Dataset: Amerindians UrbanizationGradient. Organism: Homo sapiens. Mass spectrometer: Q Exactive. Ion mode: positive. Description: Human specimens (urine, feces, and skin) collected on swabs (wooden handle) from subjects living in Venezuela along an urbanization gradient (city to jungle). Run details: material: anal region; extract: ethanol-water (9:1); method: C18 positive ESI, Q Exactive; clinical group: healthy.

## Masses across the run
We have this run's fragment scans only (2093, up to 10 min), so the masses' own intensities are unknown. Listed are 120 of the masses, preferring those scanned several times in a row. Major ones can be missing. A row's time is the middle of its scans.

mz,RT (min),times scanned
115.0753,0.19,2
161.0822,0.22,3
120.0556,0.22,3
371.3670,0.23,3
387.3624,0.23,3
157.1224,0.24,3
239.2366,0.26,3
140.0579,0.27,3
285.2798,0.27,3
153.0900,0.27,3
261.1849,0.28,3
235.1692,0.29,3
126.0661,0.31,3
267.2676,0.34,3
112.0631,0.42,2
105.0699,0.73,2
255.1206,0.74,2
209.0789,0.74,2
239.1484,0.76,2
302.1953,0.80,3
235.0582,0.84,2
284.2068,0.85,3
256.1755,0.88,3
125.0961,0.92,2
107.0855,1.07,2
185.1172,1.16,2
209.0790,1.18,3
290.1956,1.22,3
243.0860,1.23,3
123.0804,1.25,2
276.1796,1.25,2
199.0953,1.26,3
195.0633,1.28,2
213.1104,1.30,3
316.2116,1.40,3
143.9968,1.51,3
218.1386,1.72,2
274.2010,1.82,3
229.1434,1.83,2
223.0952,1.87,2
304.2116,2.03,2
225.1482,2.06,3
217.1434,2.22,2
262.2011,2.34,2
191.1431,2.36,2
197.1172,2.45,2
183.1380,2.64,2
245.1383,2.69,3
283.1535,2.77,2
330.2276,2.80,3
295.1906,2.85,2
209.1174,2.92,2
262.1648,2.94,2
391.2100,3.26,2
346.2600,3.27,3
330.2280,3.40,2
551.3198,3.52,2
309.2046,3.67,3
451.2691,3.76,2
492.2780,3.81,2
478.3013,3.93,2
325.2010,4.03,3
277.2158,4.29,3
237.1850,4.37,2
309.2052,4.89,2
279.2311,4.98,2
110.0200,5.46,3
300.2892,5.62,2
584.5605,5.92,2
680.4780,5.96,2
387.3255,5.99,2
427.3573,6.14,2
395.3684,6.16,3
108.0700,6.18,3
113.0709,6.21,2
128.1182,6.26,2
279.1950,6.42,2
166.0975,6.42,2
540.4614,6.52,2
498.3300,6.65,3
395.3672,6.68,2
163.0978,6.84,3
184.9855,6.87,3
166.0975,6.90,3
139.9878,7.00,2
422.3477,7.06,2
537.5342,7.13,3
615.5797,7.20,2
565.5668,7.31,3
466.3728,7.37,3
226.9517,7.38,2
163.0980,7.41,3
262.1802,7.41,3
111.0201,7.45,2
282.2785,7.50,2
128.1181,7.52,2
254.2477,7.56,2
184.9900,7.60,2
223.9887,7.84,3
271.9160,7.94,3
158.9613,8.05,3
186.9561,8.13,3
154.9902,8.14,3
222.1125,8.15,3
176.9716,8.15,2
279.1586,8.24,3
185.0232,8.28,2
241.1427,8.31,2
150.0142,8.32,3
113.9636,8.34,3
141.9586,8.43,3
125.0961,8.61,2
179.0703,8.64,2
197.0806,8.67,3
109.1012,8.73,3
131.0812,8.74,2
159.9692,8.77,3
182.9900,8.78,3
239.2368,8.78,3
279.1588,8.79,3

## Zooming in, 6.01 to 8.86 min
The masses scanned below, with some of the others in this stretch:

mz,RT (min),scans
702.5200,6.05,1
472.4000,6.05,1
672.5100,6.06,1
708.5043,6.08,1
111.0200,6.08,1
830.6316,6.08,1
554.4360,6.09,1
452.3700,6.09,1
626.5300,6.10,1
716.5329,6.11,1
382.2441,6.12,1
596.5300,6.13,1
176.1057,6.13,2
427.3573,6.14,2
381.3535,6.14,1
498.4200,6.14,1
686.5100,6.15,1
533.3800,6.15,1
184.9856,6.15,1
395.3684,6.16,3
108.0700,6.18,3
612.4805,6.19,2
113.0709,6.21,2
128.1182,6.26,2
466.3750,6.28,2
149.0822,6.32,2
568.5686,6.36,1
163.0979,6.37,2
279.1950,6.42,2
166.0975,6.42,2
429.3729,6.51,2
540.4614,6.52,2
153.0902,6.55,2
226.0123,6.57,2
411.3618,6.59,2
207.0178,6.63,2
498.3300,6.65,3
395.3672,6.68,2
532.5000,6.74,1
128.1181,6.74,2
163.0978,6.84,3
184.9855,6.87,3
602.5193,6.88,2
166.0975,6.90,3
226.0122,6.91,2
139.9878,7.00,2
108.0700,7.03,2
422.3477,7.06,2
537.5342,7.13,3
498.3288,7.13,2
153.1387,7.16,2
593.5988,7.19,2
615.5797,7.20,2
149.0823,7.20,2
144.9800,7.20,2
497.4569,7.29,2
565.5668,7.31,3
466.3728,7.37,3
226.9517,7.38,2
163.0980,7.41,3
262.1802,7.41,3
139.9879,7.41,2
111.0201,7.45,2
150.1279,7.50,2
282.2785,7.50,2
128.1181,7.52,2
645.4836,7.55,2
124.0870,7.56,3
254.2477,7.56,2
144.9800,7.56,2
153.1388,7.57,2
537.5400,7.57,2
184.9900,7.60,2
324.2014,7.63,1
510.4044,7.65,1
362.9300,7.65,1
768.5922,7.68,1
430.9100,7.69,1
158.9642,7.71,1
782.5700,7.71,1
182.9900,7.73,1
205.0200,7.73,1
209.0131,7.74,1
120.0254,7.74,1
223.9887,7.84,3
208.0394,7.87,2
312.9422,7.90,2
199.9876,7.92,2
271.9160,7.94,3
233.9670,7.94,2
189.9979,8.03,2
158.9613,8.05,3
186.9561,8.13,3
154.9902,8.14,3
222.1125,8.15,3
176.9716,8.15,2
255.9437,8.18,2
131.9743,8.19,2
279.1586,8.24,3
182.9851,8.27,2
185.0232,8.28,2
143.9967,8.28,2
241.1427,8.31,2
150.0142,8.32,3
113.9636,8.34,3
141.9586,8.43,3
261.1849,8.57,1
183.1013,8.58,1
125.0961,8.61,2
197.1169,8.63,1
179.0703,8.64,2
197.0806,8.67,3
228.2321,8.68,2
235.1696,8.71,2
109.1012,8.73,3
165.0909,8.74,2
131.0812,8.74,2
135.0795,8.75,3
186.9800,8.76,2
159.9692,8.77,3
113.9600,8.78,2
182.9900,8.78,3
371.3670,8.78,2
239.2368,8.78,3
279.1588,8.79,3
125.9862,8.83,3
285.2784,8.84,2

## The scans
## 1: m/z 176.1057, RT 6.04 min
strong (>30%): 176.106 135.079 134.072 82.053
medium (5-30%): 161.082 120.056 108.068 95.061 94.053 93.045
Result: Small ions: 134.072 C7H8N3+, 120.056 C6H6N3+. No confident formula. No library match.

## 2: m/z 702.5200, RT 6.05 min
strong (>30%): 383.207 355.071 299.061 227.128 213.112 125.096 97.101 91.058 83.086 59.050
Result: Best ion formula, uncertain: C38H72NO10+.
Assigned peaks:
  m/z 59.050 C3H7O+
  m/z 83.086 C6H11+
  m/z 97.101 C7H13+
  m/z 213.112 C11H17O4+
  m/z 227.128 C12H19O4+
  m/z 383.207 C20H31O7+

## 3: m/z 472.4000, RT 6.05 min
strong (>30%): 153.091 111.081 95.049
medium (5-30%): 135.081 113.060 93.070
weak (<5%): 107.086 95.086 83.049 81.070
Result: Best ion formula, uncertain: C27H54NO5+. This scan alone may not settle the call.
Assigned peaks:
  m/z 83.049 C5H7O+
  m/z 93.070 C7H9+
  m/z 95.049 C6H7O+
  m/z 111.081 C7H11O+
  m/z 113.060 C6H9O2+
  m/z 135.081 C9H11O+
  m/z 153.091 C9H13O2+

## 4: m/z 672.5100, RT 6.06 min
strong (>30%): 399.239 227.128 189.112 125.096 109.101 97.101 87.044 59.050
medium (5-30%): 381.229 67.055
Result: Small ions: 109.101 C8H13+, 97.101 C7H13+, 87.044 C4H7O2+, 67.055 C5H7+, 59.050 C3H7O+. No confident formula. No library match.

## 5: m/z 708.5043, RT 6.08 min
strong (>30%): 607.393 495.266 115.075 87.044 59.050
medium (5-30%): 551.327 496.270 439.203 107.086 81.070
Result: Best ion formula, uncertain: C40H70NO9+. This ion alone may not settle the call.
Assigned peaks:
  m/z 59.050 C3H7O+
  m/z 81.070 C6H9+
  m/z 87.044 C4H7O2+
  m/z 107.086 C8H11+
  m/z 115.075 C6H11O2+

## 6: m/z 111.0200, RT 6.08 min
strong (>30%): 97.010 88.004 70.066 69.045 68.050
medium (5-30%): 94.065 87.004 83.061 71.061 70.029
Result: No confident formula. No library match.

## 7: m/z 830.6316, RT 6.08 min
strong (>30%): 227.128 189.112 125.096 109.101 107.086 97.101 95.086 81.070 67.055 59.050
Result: Likely formula C46H84O11 ([M+NH4]+, ion C46H88NO11+).
Assigned peaks:
  m/z 59.050 C3H7O+
  m/z 67.055 C5H7+
  m/z 81.070 C6H9+
  m/z 95.086 C7H11+
  m/z 97.101 C7H13+
  m/z 107.086 C8H11+
  m/z 109.101 C8H13+
  m/z 189.112 C9H17O4+
  m/z 227.128 C12H19O4+

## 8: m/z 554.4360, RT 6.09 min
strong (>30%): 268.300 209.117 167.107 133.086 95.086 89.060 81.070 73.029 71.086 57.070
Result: Small ions: 95.086 C7H11+, 89.060 C4H9O2+, 81.070 C6H9+, 73.029 C3H5O2+, 71.086 C5H11+, 57.070 C4H9+. Commonly read as 89.060 (polyethylene glycol unit), though other structures fit. No confident formula. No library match.

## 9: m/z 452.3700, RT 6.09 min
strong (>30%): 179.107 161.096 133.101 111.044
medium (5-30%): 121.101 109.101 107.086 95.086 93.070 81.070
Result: Small ions: 111.044 C6H7O2+, 109.101 C8H13+, 107.086 C8H11+, 95.086 C7H11+, 93.070 C7H9+, 81.070 C6H9+. No confident formula. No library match.

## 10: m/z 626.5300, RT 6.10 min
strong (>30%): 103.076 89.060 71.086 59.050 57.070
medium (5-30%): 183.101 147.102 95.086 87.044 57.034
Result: Small ions: 147.102 C7H15O3+, 103.076 C5H11O2+, 95.086 C7H11+, 89.060 C4H9O2+, 87.044 C4H7O2+, 71.086 C5H11+, 59.050 C3H7O+, 57.070 C4H9+, 57.034 C3H5O+. Commonly read as 89.060 (polyethylene glycol unit), though other structures fit. No confident formula. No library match.

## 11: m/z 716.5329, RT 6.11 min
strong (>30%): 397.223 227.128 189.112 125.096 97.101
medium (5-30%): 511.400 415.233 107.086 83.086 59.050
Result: Best ion formula, uncertain: C39H74NO10+.
Assigned peaks:
  m/z 59.050 C3H7O+
  m/z 83.086 C6H11+
  m/z 97.101 C7H13+
  m/z 107.086 C8H11+
  m/z 189.112 C9H17O4+
  m/z 227.128 C12H19O4+
  m/z 415.233 C21H35O8+
  m/z 511.400 C30H55O6+

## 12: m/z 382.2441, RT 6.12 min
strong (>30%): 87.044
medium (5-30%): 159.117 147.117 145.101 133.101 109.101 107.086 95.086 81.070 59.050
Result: Likely formula C17H32O8 ([M+NH4]+, ion C17H36NO8+). This scan alone may not settle the call.
Assigned peaks:
  m/z 59.050 C3H7O+
  m/z 81.070 C6H9+
  m/z 87.044 C4H7O2+
  m/z 95.086 C7H11+
  m/z 107.086 C8H11+
  m/z 109.101 C8H13+
  m/z 145.101 C11H13+
  m/z 147.117 C11H15+
  m/z 159.117 C12H15+

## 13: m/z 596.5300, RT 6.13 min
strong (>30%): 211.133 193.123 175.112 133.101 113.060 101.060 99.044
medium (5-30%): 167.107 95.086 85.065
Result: Small ions: 113.060 C6H9O2+, 101.060 C5H9O2+, 99.044 C5H7O2+, 95.086 C7H11+, 85.065 C5H9O+. No confident formula. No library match.

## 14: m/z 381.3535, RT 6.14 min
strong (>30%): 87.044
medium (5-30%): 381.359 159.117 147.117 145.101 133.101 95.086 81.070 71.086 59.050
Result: Best ion formula, uncertain: C28H45+. This scan alone may not settle the call.
Assigned peaks:
  m/z 71.086 C5H11+
  m/z 81.070 C6H9+
  m/z 95.086 C7H11+
  m/z 145.101 C11H13+
  m/z 147.117 C11H15+
  m/z 159.117 C12H15+

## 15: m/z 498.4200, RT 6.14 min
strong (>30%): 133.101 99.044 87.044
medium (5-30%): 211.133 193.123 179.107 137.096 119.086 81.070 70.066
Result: Small ions: 137.096 C9H13O+, 119.086 C9H11+, 99.044 C5H7O2+, 87.044 C4H7O2+, 81.070 C6H9+, 70.066 C4H8N+. Commonly read as 70.066 (proline immonium), though other structures fit. No confident formula. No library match.

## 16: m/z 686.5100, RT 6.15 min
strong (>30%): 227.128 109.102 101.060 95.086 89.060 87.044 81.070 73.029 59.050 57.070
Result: Small ions: 109.102 C8H13+, 101.060 C5H9O2+, 95.086 C7H11+, 89.060 C4H9O2+, 87.044 C4H7O2+, 81.070 C6H9+, 73.029 C3H5O2+, 59.050 C3H7O+, 57.070 C4H9+. Commonly read as 89.060 (polyethylene glycol unit), though other structures fit. No confident formula. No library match.

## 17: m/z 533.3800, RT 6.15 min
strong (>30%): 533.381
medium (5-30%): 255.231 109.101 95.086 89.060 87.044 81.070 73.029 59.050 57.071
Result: Likely formula C30H54O6 ([M+Na]+, ion C30H54NaO6+). This ion alone may not settle the call.
Assigned peaks:
  m/z 57.071 C4H9+
  m/z 59.050 C3H7O+
  m/z 73.029 C3H5O2+
  m/z 81.070 C6H9+
  m/z 87.044 C4H7O2+
  m/z 95.086 C7H11+
  m/z 109.101 C8H13+
  m/z 255.231 C16H31O2+
  m/z 533.381 C30H54NaO6+ precursor

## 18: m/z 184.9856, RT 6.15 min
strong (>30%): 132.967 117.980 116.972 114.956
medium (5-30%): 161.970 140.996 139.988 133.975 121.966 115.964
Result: Likely inorganic or metal-containing ion.

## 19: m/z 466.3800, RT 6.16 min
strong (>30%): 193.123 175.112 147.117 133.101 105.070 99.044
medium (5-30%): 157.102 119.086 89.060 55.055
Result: Small ions: 157.102 C12H13+, 147.117 C11H15+, 119.086 C9H11+, 105.070 C8H9+, 99.044 C5H7O2+, 89.060 C4H9O2+, 55.055 C4H7+. Commonly read as 89.060 (polyethylene glycol unit), though other structures fit. No confident formula. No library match.

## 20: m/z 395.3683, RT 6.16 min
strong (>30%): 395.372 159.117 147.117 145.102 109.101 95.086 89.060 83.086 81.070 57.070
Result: Small ions: 159.117 C12H15+, 147.117 C11H15+, 145.102 C11H13+, 109.101 C8H13+, 95.086 C7H11+, 89.060 C4H9O2+, 83.086 C6H11+, 81.070 C6H9+, 57.070 C4H9+. Commonly read as 89.060 (polyethylene glycol unit), though other structures fit. No confident formula. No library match.

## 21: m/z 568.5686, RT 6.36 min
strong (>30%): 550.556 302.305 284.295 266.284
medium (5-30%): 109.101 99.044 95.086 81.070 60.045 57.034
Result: Tentatively the lipid Cer 36:0;O2 (C36H73NO3, [M+H]+).
Assigned peaks:
  m/z 57.034 C3H5O+
  m/z 60.045 C2H6NO+
  m/z 81.070 C6H9+
  m/z 95.086 C7H11+
  m/z 99.044 C5H7O2+
  m/z 109.101 C8H13+
  m/z 266.284 C18H36N+
  m/z 284.295 C18H38NO+
  m/z 302.305 C18H40NO2+
  m/z 550.556 C36H72NO2+ loss of H2O

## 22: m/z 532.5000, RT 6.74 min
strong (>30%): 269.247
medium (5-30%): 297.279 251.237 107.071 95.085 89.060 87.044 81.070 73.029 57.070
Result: Small ions: 107.071 C4H11O3+, 95.085 C7H11+, 89.060 C4H9O2+, 87.044 C4H7O2+, 81.070 C6H9+, 73.029 C3H5O2+, 57.070 C4H9+. No confident formula. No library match.

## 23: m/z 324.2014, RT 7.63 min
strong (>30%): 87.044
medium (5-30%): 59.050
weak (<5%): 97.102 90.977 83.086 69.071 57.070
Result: Likely formula C14H26O7 ([M+NH4]+, ion C14H30NO7+).
Assigned peaks:
  m/z 59.050 C3H7O+
  m/z 69.071 C5H9+
  m/z 87.044 C4H7O2+

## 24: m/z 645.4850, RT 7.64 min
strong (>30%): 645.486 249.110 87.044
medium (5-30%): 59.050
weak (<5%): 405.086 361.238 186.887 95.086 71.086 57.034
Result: Best ion formula, uncertain: C41H66NaO4+. This ion alone may not settle the call.
Assigned peaks:
  m/z 59.050 C3H7O+
  m/z 87.044 C4H7O2+
  m/z 249.110 C12H18NaO4+
  m/z 645.486 C41H66NaO4+ precursor

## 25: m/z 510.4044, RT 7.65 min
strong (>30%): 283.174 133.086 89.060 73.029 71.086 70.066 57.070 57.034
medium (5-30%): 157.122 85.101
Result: Small ions: 89.060 C4H9O2+, 85.101 C6H13+, 73.029 C3H5O2+, 71.086 C5H11+, 70.066 C4H8N+, 57.070 C4H9+, 57.034 C3H5O+. Commonly read as 89.060 (polyethylene glycol unit), 70.066 (proline immonium), though other structures fit. No confident formula. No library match.

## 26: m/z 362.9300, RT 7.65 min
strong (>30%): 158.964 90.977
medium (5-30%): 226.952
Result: Likely salt cluster ion.

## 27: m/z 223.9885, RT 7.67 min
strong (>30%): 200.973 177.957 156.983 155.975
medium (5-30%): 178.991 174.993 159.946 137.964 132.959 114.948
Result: Likely inorganic or metal-containing ion.

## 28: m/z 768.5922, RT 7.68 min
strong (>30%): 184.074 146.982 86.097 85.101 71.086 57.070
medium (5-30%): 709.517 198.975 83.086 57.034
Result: Best ion formula, uncertain: C42H84NNaO7P+. Class: Glycerophospholipids.
Assigned peaks:
  m/z 57.034 C3H5O+
  m/z 57.070 C4H9+
  m/z 71.086 C5H11+
  m/z 83.086 C6H11+
  m/z 85.101 C6H13+
  m/z 86.097 C5H12N+
  m/z 146.982 C2H5NaO4P+
  m/z 709.517 C39H75NaO7P+ loss of C3H9N

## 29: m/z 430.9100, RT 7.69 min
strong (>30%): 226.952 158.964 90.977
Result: Likely salt cluster ion.

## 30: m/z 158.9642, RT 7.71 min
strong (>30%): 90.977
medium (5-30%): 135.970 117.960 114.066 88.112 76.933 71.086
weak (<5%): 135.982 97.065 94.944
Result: Likely salt cluster ion.

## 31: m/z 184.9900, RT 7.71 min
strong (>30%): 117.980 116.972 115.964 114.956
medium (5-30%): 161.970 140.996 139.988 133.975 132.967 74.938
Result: Likely inorganic or metal-containing ion.

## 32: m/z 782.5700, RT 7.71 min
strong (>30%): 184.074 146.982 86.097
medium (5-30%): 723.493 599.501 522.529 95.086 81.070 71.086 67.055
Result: Likely formula C42H82NO8P ([M+Na]+, ion C42H82NNaO8P+). Class: Glycerophospholipids.
Assigned peaks:
  m/z 67.055 C5H7+
  m/z 71.086 C5H11+
  m/z 81.070 C6H9+
  m/z 86.097 C5H12N+
  m/z 95.086 C7H11+
  m/z 146.982 C2H5NaO4P+
  m/z 599.501 C37H68NaO4+
  m/z 723.493 C39H73NaO8P+ loss of C3H9N

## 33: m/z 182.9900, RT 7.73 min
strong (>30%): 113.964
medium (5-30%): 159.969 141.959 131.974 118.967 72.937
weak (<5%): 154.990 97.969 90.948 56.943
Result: Likely inorganic or metal-containing ion.

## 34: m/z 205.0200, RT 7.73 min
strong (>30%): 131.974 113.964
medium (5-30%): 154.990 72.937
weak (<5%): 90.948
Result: Likely inorganic or metal-containing ion.

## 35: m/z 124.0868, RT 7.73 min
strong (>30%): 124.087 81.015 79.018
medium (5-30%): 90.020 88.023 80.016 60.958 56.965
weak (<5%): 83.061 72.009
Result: Best ion formula, uncertain: C6H10N3+. Some main peaks are unassigned, so the spectrum may be mixed.

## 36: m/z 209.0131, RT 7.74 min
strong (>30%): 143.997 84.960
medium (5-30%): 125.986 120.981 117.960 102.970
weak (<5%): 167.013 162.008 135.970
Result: Likely inorganic or metal-containing ion.

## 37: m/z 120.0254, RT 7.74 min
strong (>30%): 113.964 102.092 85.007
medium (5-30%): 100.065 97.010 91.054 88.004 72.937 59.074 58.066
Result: No confident formula. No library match.

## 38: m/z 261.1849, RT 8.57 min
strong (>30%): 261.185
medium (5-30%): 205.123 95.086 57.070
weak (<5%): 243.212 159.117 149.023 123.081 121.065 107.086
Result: Likely formula C17H24O2 ([M+H]+, ion C17H25O2+).
Assigned peaks:
  m/z 57.070 C4H9+
  m/z 95.086 C7H11+
  m/z 107.086 C8H11+
  m/z 121.065 C8H9O+
  m/z 159.117 C12H15+
  m/z 205.123 C13H17O2+ loss of C4H8
  m/z 261.185 C17H25O2+ precursor

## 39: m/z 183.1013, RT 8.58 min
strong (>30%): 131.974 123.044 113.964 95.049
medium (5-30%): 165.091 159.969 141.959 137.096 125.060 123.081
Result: Likely formula C10H14O3 ([M+H]+, ion C10H15O3+).
Assigned peaks:
  m/z 95.049 C6H7O+ loss of C4H8O2
  m/z 123.044 C7H7O2+ loss of C3H8O
  m/z 125.060 C7H9O2+ loss of C3H6O
  m/z 137.096 C9H13O+ loss of CH2O2
  m/z 165.091 C10H13O2+ loss of H2O

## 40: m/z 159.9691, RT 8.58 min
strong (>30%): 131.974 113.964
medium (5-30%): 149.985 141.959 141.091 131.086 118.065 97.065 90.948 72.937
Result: Likely inorganic or metal-containing ion.

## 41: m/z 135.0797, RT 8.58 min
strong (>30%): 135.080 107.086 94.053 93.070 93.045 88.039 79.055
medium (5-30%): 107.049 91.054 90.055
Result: Losses from the precursor: CO to 107.086, C2H4 to 107.049, C2H2O to 93.070. Small ions: 107.086 C8H11+, 107.049 C7H7O+, 93.070 C7H9+, 93.045 C5H5N2+, 91.054 C7H7+, 79.055 C6H7+. Commonly read as 91.054 (benzyl or tropylium), though other structures fit. No confident formula. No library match.

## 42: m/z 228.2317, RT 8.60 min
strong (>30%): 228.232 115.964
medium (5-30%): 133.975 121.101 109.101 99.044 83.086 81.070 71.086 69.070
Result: Best ion formula, uncertain: C14H30NO+. This scan alone may not settle the call.
Assigned peaks:
  m/z 69.070 C5H9+
  m/z 71.086 C5H11+
  m/z 81.070 C6H9+
  m/z 83.086 C6H11+
  m/z 109.101 C8H13+
  m/z 228.232 C14H30NO+ precursor

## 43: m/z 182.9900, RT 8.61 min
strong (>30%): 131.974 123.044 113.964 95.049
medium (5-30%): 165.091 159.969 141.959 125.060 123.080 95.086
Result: Likely inorganic or metal-containing ion. This scan alone may not settle the call.

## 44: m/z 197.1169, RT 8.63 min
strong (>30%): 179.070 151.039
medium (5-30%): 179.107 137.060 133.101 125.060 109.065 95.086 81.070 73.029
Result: The ion is C11H17O3+.
Assigned peaks:
  m/z 73.029 C3H5O2+
  m/z 81.070 C6H9+
  m/z 95.086 C7H11+
  m/z 109.065 C7H9O+ loss of C4H8O2
  m/z 125.060 C7H9O2+ loss of C4H8O
  m/z 137.060 C8H9O2+ loss of C3H8O
  m/z 179.107 C11H15O2+ loss of H2O
Chance of each structure for C11H16O3 [M+H]+:
  Loliolide, CC1(C)CC(O)CC2(C)OC(=O)C=C12: 0.11
  none of these: 0.89

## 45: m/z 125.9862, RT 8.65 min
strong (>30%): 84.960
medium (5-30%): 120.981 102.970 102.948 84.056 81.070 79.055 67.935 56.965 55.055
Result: Reads as calcium adduct ion (CaC3H4NO2+). This scan alone may not settle the call.

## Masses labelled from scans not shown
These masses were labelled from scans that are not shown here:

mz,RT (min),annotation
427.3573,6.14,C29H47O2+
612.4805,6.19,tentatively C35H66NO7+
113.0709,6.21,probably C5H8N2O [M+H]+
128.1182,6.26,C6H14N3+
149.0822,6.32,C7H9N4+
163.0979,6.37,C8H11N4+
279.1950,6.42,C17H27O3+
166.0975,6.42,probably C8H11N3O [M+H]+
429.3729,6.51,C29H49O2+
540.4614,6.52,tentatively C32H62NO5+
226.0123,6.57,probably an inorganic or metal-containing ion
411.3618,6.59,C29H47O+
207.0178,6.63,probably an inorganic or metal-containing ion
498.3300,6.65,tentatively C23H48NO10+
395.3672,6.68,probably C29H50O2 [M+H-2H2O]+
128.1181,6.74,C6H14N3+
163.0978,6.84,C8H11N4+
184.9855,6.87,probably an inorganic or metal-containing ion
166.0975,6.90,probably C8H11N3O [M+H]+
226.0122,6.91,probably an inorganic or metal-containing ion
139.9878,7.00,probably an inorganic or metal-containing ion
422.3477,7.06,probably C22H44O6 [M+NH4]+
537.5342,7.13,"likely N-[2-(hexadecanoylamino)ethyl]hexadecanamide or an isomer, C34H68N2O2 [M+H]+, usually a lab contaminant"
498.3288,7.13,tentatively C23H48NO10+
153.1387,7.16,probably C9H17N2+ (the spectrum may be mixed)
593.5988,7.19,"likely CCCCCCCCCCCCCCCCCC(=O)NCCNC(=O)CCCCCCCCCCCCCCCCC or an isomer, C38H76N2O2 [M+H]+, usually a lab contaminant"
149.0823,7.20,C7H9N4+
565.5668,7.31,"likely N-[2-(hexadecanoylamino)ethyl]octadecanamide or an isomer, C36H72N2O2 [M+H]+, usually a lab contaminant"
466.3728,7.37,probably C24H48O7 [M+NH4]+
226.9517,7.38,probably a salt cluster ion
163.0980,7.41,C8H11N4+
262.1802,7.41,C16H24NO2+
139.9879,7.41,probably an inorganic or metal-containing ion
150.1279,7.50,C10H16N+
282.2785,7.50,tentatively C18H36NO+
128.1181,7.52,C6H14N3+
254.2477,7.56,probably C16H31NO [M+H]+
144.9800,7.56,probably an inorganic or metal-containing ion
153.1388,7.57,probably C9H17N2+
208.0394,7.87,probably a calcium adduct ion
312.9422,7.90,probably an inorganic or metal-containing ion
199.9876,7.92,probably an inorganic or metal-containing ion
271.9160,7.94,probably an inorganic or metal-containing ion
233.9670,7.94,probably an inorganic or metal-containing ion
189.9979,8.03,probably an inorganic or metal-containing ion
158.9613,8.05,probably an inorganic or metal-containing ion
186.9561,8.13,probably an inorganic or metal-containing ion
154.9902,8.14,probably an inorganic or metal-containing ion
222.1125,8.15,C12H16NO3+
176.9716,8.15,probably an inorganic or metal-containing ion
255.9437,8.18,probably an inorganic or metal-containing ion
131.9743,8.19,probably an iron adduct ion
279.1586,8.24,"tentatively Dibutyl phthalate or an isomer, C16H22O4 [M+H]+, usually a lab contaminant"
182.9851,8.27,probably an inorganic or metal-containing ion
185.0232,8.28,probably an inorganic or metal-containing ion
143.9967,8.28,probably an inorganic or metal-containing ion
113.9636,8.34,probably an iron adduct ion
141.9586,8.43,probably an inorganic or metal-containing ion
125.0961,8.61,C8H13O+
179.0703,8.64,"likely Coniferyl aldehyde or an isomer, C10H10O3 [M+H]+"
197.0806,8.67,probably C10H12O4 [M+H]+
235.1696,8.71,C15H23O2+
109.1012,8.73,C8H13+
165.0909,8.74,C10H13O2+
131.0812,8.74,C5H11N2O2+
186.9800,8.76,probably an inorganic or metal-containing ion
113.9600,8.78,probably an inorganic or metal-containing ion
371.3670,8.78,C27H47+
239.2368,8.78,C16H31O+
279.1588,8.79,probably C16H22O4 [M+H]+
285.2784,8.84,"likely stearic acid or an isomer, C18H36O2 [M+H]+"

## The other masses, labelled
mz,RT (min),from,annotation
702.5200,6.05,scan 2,tentatively C38H72NO10+
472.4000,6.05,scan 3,tentatively C27H54NO5+
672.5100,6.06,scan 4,unassigned
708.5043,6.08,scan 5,tentatively C40H70NO9+
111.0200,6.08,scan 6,unassigned
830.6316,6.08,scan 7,probably C46H84O11 [M+NH4]+
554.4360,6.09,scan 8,unassigned
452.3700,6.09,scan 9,unassigned
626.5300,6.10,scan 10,unassigned
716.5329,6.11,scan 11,tentatively C39H74NO10+
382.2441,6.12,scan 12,probably C17H32O8 [M+NH4]+
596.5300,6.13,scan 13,unassigned
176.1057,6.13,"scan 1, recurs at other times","unassigned (perhaps background, or a peak's tail)"
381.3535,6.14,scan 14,tentatively C28H45+
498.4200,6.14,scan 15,unassigned
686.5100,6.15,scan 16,unassigned
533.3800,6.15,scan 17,probably C30H54O6 [M+Na]+
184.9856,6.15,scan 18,probably an inorganic or metal-containing ion
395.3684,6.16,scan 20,unassigned
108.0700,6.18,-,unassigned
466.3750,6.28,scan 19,unassigned
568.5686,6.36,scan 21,"tentatively Cer 36:0;O2, C36H73NO3 [M+H]+"
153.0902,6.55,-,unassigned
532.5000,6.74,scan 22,unassigned
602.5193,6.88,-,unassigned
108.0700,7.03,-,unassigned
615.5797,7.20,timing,"probably [M+Na]+ of the molecule that gives 593.5988 (C38H76N2O2), usually a lab contaminant"
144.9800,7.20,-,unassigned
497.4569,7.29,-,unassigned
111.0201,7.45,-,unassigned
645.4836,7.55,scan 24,tentatively C41H66NaO4+
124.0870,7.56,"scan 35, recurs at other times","tentatively C6H10N3+ (the spectrum may be mixed) (perhaps background, or a peak's tail)"
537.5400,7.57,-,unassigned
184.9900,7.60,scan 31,probably an inorganic or metal-containing ion
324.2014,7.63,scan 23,probably C14H26O7 [M+NH4]+
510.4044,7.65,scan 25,unassigned
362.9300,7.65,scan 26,probably a salt cluster ion
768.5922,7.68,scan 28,tentatively C42H84NNaO7P+
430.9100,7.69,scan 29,probably a salt cluster ion
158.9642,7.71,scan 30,probably a salt cluster ion
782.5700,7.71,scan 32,probably C42H82NO8P [M+Na]+
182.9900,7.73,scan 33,probably an inorganic or metal-containing ion
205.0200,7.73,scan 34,probably an inorganic or metal-containing ion
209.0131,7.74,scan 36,probably an inorganic or metal-containing ion
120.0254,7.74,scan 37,unassigned
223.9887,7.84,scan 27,probably an inorganic or metal-containing ion
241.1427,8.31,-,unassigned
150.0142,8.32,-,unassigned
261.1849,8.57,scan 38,probably C17H24O2 [M+H]+
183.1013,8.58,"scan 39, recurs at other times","probably C10H14O3 [M+H]+ (perhaps background, or a peak's tail)"
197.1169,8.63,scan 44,C11H17O3+
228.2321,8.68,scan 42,tentatively C14H30NO+
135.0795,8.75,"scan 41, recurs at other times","unassigned (perhaps background, or a peak's tail)"
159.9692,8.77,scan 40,probably an inorganic or metal-containing ion
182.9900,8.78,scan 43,probably an inorganic or metal-containing ion
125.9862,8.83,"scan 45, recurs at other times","probably a calcium adduct ion (perhaps background, or a peak's tail)"

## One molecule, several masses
- At 7.19 min, 2 masses probably come from one molecule, likely CCCCCCCCCCCCCCCCCC(=O)NCCNC(=O)CCCCCCCCCCCCCCCCC or an isomer (C38H76N2O2), usually a lab contaminant: 593.5988 [M+H]+ and 615.5797 [M+Na]+.